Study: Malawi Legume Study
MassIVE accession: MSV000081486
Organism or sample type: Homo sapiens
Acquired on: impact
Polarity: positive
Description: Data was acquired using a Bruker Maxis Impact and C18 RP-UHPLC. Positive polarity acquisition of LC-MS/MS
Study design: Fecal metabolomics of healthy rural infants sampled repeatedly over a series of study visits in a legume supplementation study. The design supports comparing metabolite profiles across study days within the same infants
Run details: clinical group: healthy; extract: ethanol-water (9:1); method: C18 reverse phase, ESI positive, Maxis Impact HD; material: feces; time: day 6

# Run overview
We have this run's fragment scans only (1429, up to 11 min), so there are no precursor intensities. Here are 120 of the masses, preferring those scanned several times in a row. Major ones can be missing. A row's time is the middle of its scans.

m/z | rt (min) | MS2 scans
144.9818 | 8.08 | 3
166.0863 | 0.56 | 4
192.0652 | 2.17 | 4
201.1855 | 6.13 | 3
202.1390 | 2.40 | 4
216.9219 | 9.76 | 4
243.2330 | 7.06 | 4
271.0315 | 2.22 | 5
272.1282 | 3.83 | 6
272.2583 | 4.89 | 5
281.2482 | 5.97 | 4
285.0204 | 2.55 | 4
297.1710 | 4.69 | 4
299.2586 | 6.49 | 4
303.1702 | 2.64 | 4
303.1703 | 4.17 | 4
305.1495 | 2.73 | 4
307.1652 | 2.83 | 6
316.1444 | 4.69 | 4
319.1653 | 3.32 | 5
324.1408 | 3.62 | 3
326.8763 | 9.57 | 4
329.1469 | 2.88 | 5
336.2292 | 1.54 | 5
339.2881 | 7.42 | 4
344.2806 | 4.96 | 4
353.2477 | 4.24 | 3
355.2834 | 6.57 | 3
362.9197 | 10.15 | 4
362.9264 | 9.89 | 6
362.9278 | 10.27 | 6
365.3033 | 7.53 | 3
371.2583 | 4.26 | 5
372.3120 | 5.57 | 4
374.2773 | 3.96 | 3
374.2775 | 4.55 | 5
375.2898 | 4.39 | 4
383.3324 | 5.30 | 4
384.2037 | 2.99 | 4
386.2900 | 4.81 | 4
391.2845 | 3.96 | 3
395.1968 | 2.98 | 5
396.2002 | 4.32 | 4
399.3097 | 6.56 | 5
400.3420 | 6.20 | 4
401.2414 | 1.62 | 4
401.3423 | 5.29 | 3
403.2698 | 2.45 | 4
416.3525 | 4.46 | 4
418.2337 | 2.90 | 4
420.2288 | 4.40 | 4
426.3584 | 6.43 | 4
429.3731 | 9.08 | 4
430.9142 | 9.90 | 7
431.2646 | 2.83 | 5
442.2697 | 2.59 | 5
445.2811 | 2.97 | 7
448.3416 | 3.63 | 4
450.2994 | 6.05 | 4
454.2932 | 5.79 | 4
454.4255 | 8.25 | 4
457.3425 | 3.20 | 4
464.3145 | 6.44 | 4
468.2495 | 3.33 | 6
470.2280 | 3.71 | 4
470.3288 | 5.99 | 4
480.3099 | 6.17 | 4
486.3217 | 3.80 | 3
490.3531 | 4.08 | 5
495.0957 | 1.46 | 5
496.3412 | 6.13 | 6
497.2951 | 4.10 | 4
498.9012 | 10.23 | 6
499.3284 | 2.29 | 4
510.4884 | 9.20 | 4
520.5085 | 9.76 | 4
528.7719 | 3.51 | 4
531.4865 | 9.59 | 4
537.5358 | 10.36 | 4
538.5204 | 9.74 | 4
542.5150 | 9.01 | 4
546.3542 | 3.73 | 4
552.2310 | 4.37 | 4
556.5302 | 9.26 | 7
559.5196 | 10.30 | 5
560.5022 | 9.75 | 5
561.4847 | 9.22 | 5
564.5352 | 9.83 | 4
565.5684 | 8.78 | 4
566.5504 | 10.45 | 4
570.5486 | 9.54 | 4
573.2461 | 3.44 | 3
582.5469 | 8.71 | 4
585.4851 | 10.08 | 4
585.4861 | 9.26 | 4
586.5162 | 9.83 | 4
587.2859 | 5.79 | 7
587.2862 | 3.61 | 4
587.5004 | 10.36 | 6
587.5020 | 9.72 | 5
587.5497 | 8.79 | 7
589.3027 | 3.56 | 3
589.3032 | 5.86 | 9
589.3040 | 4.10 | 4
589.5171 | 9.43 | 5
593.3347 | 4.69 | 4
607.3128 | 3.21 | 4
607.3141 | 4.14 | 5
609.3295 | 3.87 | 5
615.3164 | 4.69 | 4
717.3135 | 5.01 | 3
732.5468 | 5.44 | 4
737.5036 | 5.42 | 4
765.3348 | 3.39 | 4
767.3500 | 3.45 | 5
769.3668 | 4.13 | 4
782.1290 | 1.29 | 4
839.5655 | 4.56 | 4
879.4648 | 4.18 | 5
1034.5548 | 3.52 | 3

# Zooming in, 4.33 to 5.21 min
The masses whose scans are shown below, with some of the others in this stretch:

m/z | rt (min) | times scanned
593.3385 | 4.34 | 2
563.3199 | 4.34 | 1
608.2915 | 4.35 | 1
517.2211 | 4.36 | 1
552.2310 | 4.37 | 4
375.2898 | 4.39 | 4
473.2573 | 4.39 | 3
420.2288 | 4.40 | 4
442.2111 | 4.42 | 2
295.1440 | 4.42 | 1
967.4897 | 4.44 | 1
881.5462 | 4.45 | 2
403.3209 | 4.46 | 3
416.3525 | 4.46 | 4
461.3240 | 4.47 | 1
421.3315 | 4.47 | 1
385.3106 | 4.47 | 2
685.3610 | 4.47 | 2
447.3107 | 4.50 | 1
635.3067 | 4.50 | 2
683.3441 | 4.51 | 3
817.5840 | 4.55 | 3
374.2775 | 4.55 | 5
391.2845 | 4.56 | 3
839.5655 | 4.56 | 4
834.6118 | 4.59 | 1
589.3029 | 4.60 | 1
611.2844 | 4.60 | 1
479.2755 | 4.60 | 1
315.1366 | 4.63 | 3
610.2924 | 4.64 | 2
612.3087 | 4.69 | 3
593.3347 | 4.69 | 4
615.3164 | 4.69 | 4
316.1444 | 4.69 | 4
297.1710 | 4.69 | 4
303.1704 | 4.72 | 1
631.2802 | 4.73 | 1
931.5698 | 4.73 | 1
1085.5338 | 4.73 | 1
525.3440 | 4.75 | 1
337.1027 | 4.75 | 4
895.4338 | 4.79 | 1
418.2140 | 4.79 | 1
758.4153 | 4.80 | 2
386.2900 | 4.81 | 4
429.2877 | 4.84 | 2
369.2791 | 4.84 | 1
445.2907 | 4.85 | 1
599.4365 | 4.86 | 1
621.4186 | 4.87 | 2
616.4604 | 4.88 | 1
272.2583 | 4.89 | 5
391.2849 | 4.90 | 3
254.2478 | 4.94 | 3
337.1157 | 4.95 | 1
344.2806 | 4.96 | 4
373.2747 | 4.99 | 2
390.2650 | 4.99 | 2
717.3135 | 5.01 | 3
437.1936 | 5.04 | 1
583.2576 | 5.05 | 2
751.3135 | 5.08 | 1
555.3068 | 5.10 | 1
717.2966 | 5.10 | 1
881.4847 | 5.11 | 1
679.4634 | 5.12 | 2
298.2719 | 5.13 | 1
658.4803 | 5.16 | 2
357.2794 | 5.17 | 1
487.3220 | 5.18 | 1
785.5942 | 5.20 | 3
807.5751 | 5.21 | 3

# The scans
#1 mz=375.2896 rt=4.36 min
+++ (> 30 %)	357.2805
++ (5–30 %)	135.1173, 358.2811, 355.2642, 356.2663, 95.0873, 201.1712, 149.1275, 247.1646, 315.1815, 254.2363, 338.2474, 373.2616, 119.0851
Composition C24H39O3+; not identified further. Much of the strong signal is not assigned to this ion.

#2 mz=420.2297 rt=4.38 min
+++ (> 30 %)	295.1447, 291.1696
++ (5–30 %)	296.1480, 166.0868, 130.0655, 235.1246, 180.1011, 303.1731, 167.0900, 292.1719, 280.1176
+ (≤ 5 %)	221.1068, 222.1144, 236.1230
Best ion formula, uncertain: C25H30N3O3+.
Annotated peaks:
- 295.1447 C18H19N2O2+
- 291.1696 C16H23N2O3+
- 221.1068 C15H13N2+
- 180.1011 C10H14NO2+
- 166.0868 C9H12NO2+
- 130.0655 C9H8N+

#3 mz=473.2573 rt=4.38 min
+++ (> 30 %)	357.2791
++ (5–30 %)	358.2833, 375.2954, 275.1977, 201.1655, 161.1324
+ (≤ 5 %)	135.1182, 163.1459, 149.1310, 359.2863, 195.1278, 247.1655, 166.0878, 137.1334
Composition C24H41O7S+; not identified further. This scan alone may not settle the call.

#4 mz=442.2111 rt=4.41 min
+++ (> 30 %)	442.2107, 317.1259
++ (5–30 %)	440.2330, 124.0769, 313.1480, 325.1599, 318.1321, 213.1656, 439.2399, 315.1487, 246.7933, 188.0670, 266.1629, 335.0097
Best ion formula, uncertain: C25H29N3NaO3+. Another ion of the same compound would help confirm this.

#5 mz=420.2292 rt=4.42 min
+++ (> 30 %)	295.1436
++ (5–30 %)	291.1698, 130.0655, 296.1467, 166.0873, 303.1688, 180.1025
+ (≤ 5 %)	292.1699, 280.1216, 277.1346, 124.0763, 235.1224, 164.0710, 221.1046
Best ion formula, uncertain: C25H30N3O3+.
Annotated peaks:
- 295.1436 C18H19N2O2+
- 291.1698 C16H23N2O3+
- 180.1025 C10H14NO2+
- 166.0873 C9H12NO2+
- 130.0655 C9H8N+

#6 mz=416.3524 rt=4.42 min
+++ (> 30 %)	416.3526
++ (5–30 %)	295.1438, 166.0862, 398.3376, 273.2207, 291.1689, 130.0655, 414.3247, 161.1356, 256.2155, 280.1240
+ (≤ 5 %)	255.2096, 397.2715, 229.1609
Best ion formula, uncertain: C27H46NO2+.

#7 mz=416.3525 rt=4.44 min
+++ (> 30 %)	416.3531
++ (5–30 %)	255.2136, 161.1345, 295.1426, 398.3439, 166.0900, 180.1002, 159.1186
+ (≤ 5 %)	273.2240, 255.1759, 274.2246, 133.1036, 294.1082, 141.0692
Best ion formula, uncertain: C27H46NO2+.

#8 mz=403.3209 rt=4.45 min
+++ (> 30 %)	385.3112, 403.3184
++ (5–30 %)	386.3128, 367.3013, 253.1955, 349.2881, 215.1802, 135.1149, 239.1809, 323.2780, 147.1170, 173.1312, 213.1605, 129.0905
Composition C26H43O3+; not identified further. This scan alone may not settle the call.
Annotated peaks:
- 403.3184 precursor
- 385.3112 C26H41O2+ (loss of H2O)
- 367.3013 C26H39O+ (loss of 2 H2O)
- 349.2881 C26H37+ (loss of 3 H2O)
- 215.1802 C16H23+
- 147.1170 C11H15+
- 129.0905 C7H13O2+

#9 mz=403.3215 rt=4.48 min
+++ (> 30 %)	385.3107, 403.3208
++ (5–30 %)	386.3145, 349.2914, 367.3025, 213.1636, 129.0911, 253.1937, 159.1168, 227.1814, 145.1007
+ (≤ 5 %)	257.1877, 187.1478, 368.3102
Composition C26H43O3+; not identified further. This scan alone may not settle the call.
Annotated peaks:
- 403.3208 precursor
- 385.3107 C26H41O2+ (loss of H2O)
- 213.1636 C16H21+
- 187.1478 C14H19+
- 159.1168 C12H15+
- 145.1007 C11H13+
- 129.0911 C7H13O2+

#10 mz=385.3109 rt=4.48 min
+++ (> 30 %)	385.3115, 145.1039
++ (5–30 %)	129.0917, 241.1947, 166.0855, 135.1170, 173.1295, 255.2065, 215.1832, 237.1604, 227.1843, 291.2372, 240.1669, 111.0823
Best ion formula, uncertain: C26H41O2+.

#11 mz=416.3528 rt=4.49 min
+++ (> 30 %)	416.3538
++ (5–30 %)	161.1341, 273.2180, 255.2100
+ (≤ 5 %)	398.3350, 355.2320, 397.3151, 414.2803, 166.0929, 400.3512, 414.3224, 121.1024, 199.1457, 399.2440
Composition C27H46NO2+; not identified further.

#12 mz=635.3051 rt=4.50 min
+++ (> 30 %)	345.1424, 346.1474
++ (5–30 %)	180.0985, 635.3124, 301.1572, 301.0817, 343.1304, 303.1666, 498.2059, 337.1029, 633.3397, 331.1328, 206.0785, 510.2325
C34H43N4O8+; most likely C34H42N4O8 as [M+H]+. No structure assigned. This scan alone may not settle the call.
Annotated peaks:
- 635.3124 precursor
- 498.2059 C31H30O6+•
- 343.1304 C18H19N2O5+
- 331.1328 C22H19O3+
- 303.1666 C12H23N4O5+
- 301.1572 C20H19N3+•
- 301.0817 C15H13N2O5+
- 180.0985 C5H14N3O4+

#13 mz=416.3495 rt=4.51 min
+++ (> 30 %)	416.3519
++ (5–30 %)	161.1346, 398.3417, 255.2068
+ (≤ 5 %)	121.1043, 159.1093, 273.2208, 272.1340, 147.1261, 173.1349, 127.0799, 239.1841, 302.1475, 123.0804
Small ions: 123.0804 C8H11O+.

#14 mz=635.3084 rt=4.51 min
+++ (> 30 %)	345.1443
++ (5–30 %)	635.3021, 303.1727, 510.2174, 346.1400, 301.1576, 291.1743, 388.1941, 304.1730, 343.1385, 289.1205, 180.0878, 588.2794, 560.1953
C34H43N4O8+; most likely C34H42N4O8 as [M+H]+. No structure assigned. Class: Tetrapyrroles and derivatives. This scan alone may not settle the call.
Annotated peaks:
- 635.3021 precursor
- 510.2174 C31H30N2O5+•
- 388.1941 C16H28N4O7+•
- 346.1400 C17H20N3O5+
- 345.1443 C18H21N2O5+
- 303.1727 C20H21N3+•
- 291.1743 C21H23O+

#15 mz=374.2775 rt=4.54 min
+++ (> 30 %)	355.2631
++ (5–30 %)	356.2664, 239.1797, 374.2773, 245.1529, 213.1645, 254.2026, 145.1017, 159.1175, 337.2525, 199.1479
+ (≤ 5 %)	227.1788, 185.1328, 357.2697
Small ions: 159.1175 C12H15+, 145.1017 C11H13+.

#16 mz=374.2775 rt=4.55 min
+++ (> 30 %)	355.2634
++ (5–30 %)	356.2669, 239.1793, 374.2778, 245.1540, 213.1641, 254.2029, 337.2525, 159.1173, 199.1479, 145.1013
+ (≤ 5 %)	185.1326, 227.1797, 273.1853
Small ions: 159.1173 C12H15+, 145.1013 C11H13+.

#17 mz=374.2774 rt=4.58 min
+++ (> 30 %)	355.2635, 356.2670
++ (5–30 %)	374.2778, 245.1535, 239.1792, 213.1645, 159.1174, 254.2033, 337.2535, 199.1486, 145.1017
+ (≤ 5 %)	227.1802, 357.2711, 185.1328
Small ions: 159.1174 C12H15+, 145.1017 C11H13+.

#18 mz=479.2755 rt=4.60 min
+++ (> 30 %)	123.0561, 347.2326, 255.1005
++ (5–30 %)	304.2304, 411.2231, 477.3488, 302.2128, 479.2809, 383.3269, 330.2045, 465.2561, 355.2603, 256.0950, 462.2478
Best ion formula, uncertain: C25H39N2O7+.
Annotated peaks:
- 479.2809 precursor
- 462.2478 C25H36NO7+ (loss of NH3)
- 355.2603 C19H35N2O4+
- 347.2326 C20H31N2O3+
- 302.2128 C19H28NO2+
- 256.0950 C12H16O6+•
- 255.1005 C16H15O3+
- 123.0561 C6H7N2O+

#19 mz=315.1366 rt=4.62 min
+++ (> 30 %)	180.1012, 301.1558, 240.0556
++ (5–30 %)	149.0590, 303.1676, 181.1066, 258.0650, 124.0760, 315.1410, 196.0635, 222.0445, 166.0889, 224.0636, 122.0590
Small ions: 124.0760 C7H10NO+.

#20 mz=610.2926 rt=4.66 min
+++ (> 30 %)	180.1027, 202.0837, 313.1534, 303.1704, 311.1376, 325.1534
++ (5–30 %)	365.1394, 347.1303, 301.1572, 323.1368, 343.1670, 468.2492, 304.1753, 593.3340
Tentative formulas, best first: C36H40N3O6+ 0.10.

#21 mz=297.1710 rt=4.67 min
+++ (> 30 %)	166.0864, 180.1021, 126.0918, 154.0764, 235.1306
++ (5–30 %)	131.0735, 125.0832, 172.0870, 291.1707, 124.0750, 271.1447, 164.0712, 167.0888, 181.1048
Small ions: 172.0870 C10H10N3+, 126.0918 C7H12NO+.

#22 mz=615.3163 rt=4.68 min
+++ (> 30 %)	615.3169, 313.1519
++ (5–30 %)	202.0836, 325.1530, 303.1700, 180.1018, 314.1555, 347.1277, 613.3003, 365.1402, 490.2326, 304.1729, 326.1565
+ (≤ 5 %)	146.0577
[M+Na]+ of C33H44N4O6; best candidate, uncertain: Urobilinogen, CCC1=C(C)C(Cc2[nH]c(Cc3[nH]c(CC4NC(=O)C(C)=C4CC)c(C)c3CCC(=O)O)c(CCC(=O)O)c2C)NC1=O. Class: Tetrapyrroles and derivatives.
Possible structures for C33H44N4O6 [M+Na]+ (probability):
- Urobilinogen, CCC1=C(C)C(Cc2[nH]c(Cc3[nH]c(CC4NC(=O)C(C)=C4CC)c(C)c3CCC(=O)O)c(CCC(=O)O)c2C)NC1=O 67%
- CCC1=C(C)C(Cc2[nH]c(Cc3[nH]c(CC4NC(=O)C(CC)=C4C)c(C)c3CCC(=O)O)c(CCC(=O)O)c2C)NC1=O 9%
- not listed 24%
Annotated peaks:
- 615.3169 precursor
- 365.1402 C22H21O5+
- 347.1277 C22H19O4+
- 325.1530 C17H22N2NaO3+
- 303.1700 C17H23N2O3+
- 202.0836 C10H13NNaO2+
- 180.1018 C10H14NO2+
- 146.0577 C7H9NNaO+

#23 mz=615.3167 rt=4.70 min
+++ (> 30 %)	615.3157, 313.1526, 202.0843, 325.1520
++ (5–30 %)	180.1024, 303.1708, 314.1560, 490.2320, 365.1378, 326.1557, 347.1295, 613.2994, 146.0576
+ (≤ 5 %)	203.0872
[M+Na]+ of C33H44N4O6; best candidate, uncertain: Urobilinogen, CCC1=C(C)C(Cc2[nH]c(Cc3[nH]c(CC4NC(=O)C(C)=C4CC)c(C)c3CCC(=O)O)c(CCC(=O)O)c2C)NC1=O. Class: Tetrapyrroles and derivatives.
Possible structures for C33H44N4O6 [M+Na]+ (probability):
- Urobilinogen, CCC1=C(C)C(Cc2[nH]c(Cc3[nH]c(CC4NC(=O)C(C)=C4CC)c(C)c3CCC(=O)O)c(CCC(=O)O)c2C)NC1=O 53%
- CCC1=C(C)C(Cc2[nH]c(Cc3[nH]c(CC4NC(=O)C(CC)=C4C)c(C)c3CCC(=O)O)c(CCC(=O)O)c2C)NC1=O 16%
- not listed 31%
Annotated peaks:
- 615.3157 precursor
- 347.1295 C22H19O4+
- 313.1526 C16H22N2NaO3+
- 202.0843 C10H13NNaO2+
- 180.1024 C10H14NO2+
- 146.0576 C7H9NNaO+

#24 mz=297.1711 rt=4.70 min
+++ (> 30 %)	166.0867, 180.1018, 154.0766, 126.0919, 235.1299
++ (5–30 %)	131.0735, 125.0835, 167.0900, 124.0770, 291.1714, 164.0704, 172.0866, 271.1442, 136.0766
Small ions: 172.0866 C10H10N3+, 136.0766 C8H10NO+, 126.0919 C7H12NO+.

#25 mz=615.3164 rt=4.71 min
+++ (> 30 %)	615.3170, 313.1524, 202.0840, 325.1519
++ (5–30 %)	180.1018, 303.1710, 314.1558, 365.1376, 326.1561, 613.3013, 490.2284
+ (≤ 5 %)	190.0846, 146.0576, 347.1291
[M+Na]+ of C33H44N4O6; best candidate, uncertain: Urobilinogen, CCC1=C(C)C(Cc2[nH]c(Cc3[nH]c(CC4NC(=O)C(C)=C4CC)c(C)c3CCC(=O)O)c(CCC(=O)O)c2C)NC1=O. Class: Tetrapyrroles and derivatives.
Possible structures for C33H44N4O6 [M+Na]+ (probability):
- Urobilinogen, CCC1=C(C)C(Cc2[nH]c(Cc3[nH]c(CC4NC(=O)C(C)=C4CC)c(C)c3CCC(=O)O)c(CCC(=O)O)c2C)NC1=O 68%
- CCC1=C(C)C(Cc2[nH]c(Cc3[nH]c(CC4NC(=O)C(CC)=C4C)c(C)c3CCC(=O)O)c(CCC(=O)O)c2C)NC1=O 9%
- not listed 23%
Annotated peaks:
- 615.3170 precursor
- 347.1291 C22H19O4+
- 202.0840 C10H13NNaO2+
- 190.0846 C9H13NNaO2+
- 180.1018 C10H14NO2+
- 146.0576 C7H9NNaO+

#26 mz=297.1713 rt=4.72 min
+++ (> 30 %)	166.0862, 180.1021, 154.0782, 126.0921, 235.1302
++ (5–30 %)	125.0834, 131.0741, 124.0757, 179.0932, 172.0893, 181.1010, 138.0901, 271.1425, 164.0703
Small ions: 126.0921 C7H12NO+, 124.0757 C7H10NO+.

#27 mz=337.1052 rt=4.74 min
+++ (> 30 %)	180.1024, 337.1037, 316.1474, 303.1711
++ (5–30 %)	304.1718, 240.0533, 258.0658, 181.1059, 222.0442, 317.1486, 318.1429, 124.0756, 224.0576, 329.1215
Composition C18H18NaO5+; not identified further. Another ion of the same compound would help confirm this. Much of the strong signal is not assigned to this ion.

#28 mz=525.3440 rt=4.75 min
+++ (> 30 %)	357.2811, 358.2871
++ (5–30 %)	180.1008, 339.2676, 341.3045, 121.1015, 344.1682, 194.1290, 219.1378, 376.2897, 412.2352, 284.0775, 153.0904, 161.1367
Best ion formula, uncertain: C29H49O8+. This scan alone may not settle the call.

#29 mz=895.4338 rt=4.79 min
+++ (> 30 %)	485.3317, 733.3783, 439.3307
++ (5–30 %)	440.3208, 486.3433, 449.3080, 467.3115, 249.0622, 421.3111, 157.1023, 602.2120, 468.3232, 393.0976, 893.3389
Losses from the precursor: C6H10O5 to 733.3783.

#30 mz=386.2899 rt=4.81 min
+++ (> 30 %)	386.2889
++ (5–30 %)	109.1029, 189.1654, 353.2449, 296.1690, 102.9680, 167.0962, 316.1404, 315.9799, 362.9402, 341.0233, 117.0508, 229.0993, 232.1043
Best ion formula, uncertain: C21H40NO5+. This scan alone may not settle the call.

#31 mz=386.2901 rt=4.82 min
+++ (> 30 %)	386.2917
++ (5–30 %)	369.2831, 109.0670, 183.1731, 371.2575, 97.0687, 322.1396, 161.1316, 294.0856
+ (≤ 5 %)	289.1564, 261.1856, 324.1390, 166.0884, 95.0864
Best ion formula, uncertain: C21H40NO5+. This scan alone may not settle the call.

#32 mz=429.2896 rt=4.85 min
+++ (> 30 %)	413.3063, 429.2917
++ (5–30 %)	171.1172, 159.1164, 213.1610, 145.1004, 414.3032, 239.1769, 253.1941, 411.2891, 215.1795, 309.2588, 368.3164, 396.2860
Small ions: 171.1172 C13H15+, 159.1164 C12H15+.

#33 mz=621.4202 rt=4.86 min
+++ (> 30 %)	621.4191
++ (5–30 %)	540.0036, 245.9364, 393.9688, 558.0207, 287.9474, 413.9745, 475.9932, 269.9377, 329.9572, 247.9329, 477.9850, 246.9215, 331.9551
Composition C30H62NaO11+; not identified further. Another ion of the same compound would help confirm this. Much of the strong signal is not assigned to this ion.

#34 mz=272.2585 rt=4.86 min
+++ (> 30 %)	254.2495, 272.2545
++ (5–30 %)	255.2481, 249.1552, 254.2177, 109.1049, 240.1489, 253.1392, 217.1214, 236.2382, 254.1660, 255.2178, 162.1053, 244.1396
Best ion formula, uncertain: C16H34NO2+.

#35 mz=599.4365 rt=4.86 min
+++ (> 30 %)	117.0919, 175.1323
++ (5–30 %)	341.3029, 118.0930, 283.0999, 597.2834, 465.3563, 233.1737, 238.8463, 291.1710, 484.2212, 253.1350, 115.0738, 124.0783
[M+H]+ of C30H62O11; best candidate, uncertain: PPG (10), CC(O)COC(C)COC(C)COC(C)COC(C)COC(C)COC(C)COC(C)COC(C)COC(C)CO. Class: Organooxygen compounds.
Possible structures for C30H62O11 [M+H]+ (probability):
- PPG (10), CC(O)COC(C)COC(C)COC(C)COC(C)COC(C)COC(C)COC(C)COC(C)COC(C)CO 52%
- CC(O)COC(C)COC(C)COC(C)COC(C)COCC(C)OCC(C)OCC(C)OCC(C)OCC(C)O 17%
- not listed 31%
Annotated peaks:
- 465.3563 C28H49O5+
- 233.1737 C12H25O4+
- 175.1323 C9H19O3+
- 117.0919 C6H13O2+

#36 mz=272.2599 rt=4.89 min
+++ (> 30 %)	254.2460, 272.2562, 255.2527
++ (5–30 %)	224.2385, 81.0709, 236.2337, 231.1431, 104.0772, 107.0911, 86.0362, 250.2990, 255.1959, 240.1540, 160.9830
Composition C16H34NO2+; not identified further. This scan alone may not settle the call.

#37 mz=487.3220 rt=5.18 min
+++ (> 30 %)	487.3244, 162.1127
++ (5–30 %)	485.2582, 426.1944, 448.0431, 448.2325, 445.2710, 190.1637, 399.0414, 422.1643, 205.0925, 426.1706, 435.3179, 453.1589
Small ions: 162.1127 C7H16NO3+.

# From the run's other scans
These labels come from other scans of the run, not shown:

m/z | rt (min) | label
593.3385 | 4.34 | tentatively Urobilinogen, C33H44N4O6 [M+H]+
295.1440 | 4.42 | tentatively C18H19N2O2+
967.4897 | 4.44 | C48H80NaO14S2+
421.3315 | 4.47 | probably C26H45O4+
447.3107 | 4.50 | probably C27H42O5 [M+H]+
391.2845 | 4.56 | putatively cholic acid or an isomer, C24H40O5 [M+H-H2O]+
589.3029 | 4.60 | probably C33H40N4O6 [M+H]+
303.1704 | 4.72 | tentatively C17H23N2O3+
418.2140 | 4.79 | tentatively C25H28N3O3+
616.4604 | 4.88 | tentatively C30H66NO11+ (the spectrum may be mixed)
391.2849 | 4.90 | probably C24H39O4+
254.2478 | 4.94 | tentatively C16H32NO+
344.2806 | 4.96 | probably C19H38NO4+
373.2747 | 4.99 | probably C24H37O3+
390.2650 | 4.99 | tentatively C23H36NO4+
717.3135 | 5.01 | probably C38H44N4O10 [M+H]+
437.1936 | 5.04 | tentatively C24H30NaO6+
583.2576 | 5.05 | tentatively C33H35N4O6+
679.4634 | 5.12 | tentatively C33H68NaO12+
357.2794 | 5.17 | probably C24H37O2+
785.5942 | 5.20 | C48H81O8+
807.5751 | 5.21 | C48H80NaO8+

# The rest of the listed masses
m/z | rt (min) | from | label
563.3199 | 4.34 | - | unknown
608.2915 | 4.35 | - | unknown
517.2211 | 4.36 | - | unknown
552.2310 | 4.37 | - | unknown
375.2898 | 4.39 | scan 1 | probably C24H39O3+ (the spectrum may be mixed)
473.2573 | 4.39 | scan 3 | probably C24H41O7S+
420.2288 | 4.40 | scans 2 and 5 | tentatively C25H30N3O3+
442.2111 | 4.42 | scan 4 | tentatively C25H29N3NaO3+
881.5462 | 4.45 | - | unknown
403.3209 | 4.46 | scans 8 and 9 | probably C26H43O3+
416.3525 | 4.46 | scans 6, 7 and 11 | tentatively C27H46NO2+
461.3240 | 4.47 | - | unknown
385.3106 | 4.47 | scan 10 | tentatively C26H41O2+
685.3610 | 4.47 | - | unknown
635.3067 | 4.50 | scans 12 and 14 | probably C34H42N4O8 [M+H]+
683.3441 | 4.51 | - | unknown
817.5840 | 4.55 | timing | probably [2M+H]+ of the molecule that gives 391.2845 (putatively cholic acid or an isomer)
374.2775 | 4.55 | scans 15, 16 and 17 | unknown
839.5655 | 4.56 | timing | probably [2M+Na]+ of the molecule that gives 391.2845 (putatively cholic acid or an isomer)
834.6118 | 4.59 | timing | probably [2M+NH4]+ of the molecule that gives 391.2845 (putatively cholic acid or an isomer)
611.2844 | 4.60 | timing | probably [M+Na]+ of the molecule that gives 589.3029 (C33H40N4O6)
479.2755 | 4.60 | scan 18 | tentatively C25H39N2O7+
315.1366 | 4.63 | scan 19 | unknown
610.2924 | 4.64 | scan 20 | unknown
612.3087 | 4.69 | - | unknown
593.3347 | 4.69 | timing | probably [M+H]+ of the molecule that gives 615.3164 (tentatively Urobilinogen)
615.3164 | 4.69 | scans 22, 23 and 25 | tentatively Urobilinogen, C33H44N4O6 [M+Na]+
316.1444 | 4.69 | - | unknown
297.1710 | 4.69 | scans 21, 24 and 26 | unknown
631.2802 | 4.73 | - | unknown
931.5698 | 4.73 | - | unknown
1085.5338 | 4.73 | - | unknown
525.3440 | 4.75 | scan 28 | tentatively C29H49O8+
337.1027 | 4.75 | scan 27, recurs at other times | probably C18H18NaO5+ (the spectrum may be mixed) (perhaps background, or a peak's tail)
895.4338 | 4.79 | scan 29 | unknown
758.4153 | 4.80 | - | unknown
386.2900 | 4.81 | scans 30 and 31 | tentatively C21H40NO5+
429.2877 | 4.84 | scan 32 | unknown
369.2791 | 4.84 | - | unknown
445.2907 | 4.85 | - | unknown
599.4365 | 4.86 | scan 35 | tentatively PPG (10), C30H62O11 [M+H]+, usually a lab contaminant
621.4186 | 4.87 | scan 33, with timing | probably [M+Na]+ of the molecule that gives 599.4365 (tentatively PPG (10)), usually a lab contaminant
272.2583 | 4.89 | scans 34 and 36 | tentatively C16H34NO2+
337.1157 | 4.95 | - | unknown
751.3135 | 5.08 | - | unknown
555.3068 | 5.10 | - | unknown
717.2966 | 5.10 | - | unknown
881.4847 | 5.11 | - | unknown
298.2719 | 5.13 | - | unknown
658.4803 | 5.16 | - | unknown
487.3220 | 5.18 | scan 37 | unknown

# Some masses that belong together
- At 4.56 min, 4 masses probably come from one molecule, putatively cholic acid or an isomer (C24H40O5): 391.2845 [M+H-H2O]+, 817.5840 [2M+H]+, 839.5655 [2M+Na]+ and 834.6118 [2M+NH4]+.
- At 4.60 min, 2 masses probably come from one molecule, C33H40N4O6: 589.3029 [M+H]+ and 611.2844 [M+Na]+.
- At 4.69 min, 2 masses probably come from one molecule, tentatively Urobilinogen (C33H44N4O6): 615.3164 [M+Na]+ and 593.3347 [M+H]+.
- At 4.86 min, 2 masses probably come from one molecule, tentatively PPG (10) (C30H62O11), usually a lab contaminant: 599.4365 [M+H]+ and 621.4186 [M+Na]+.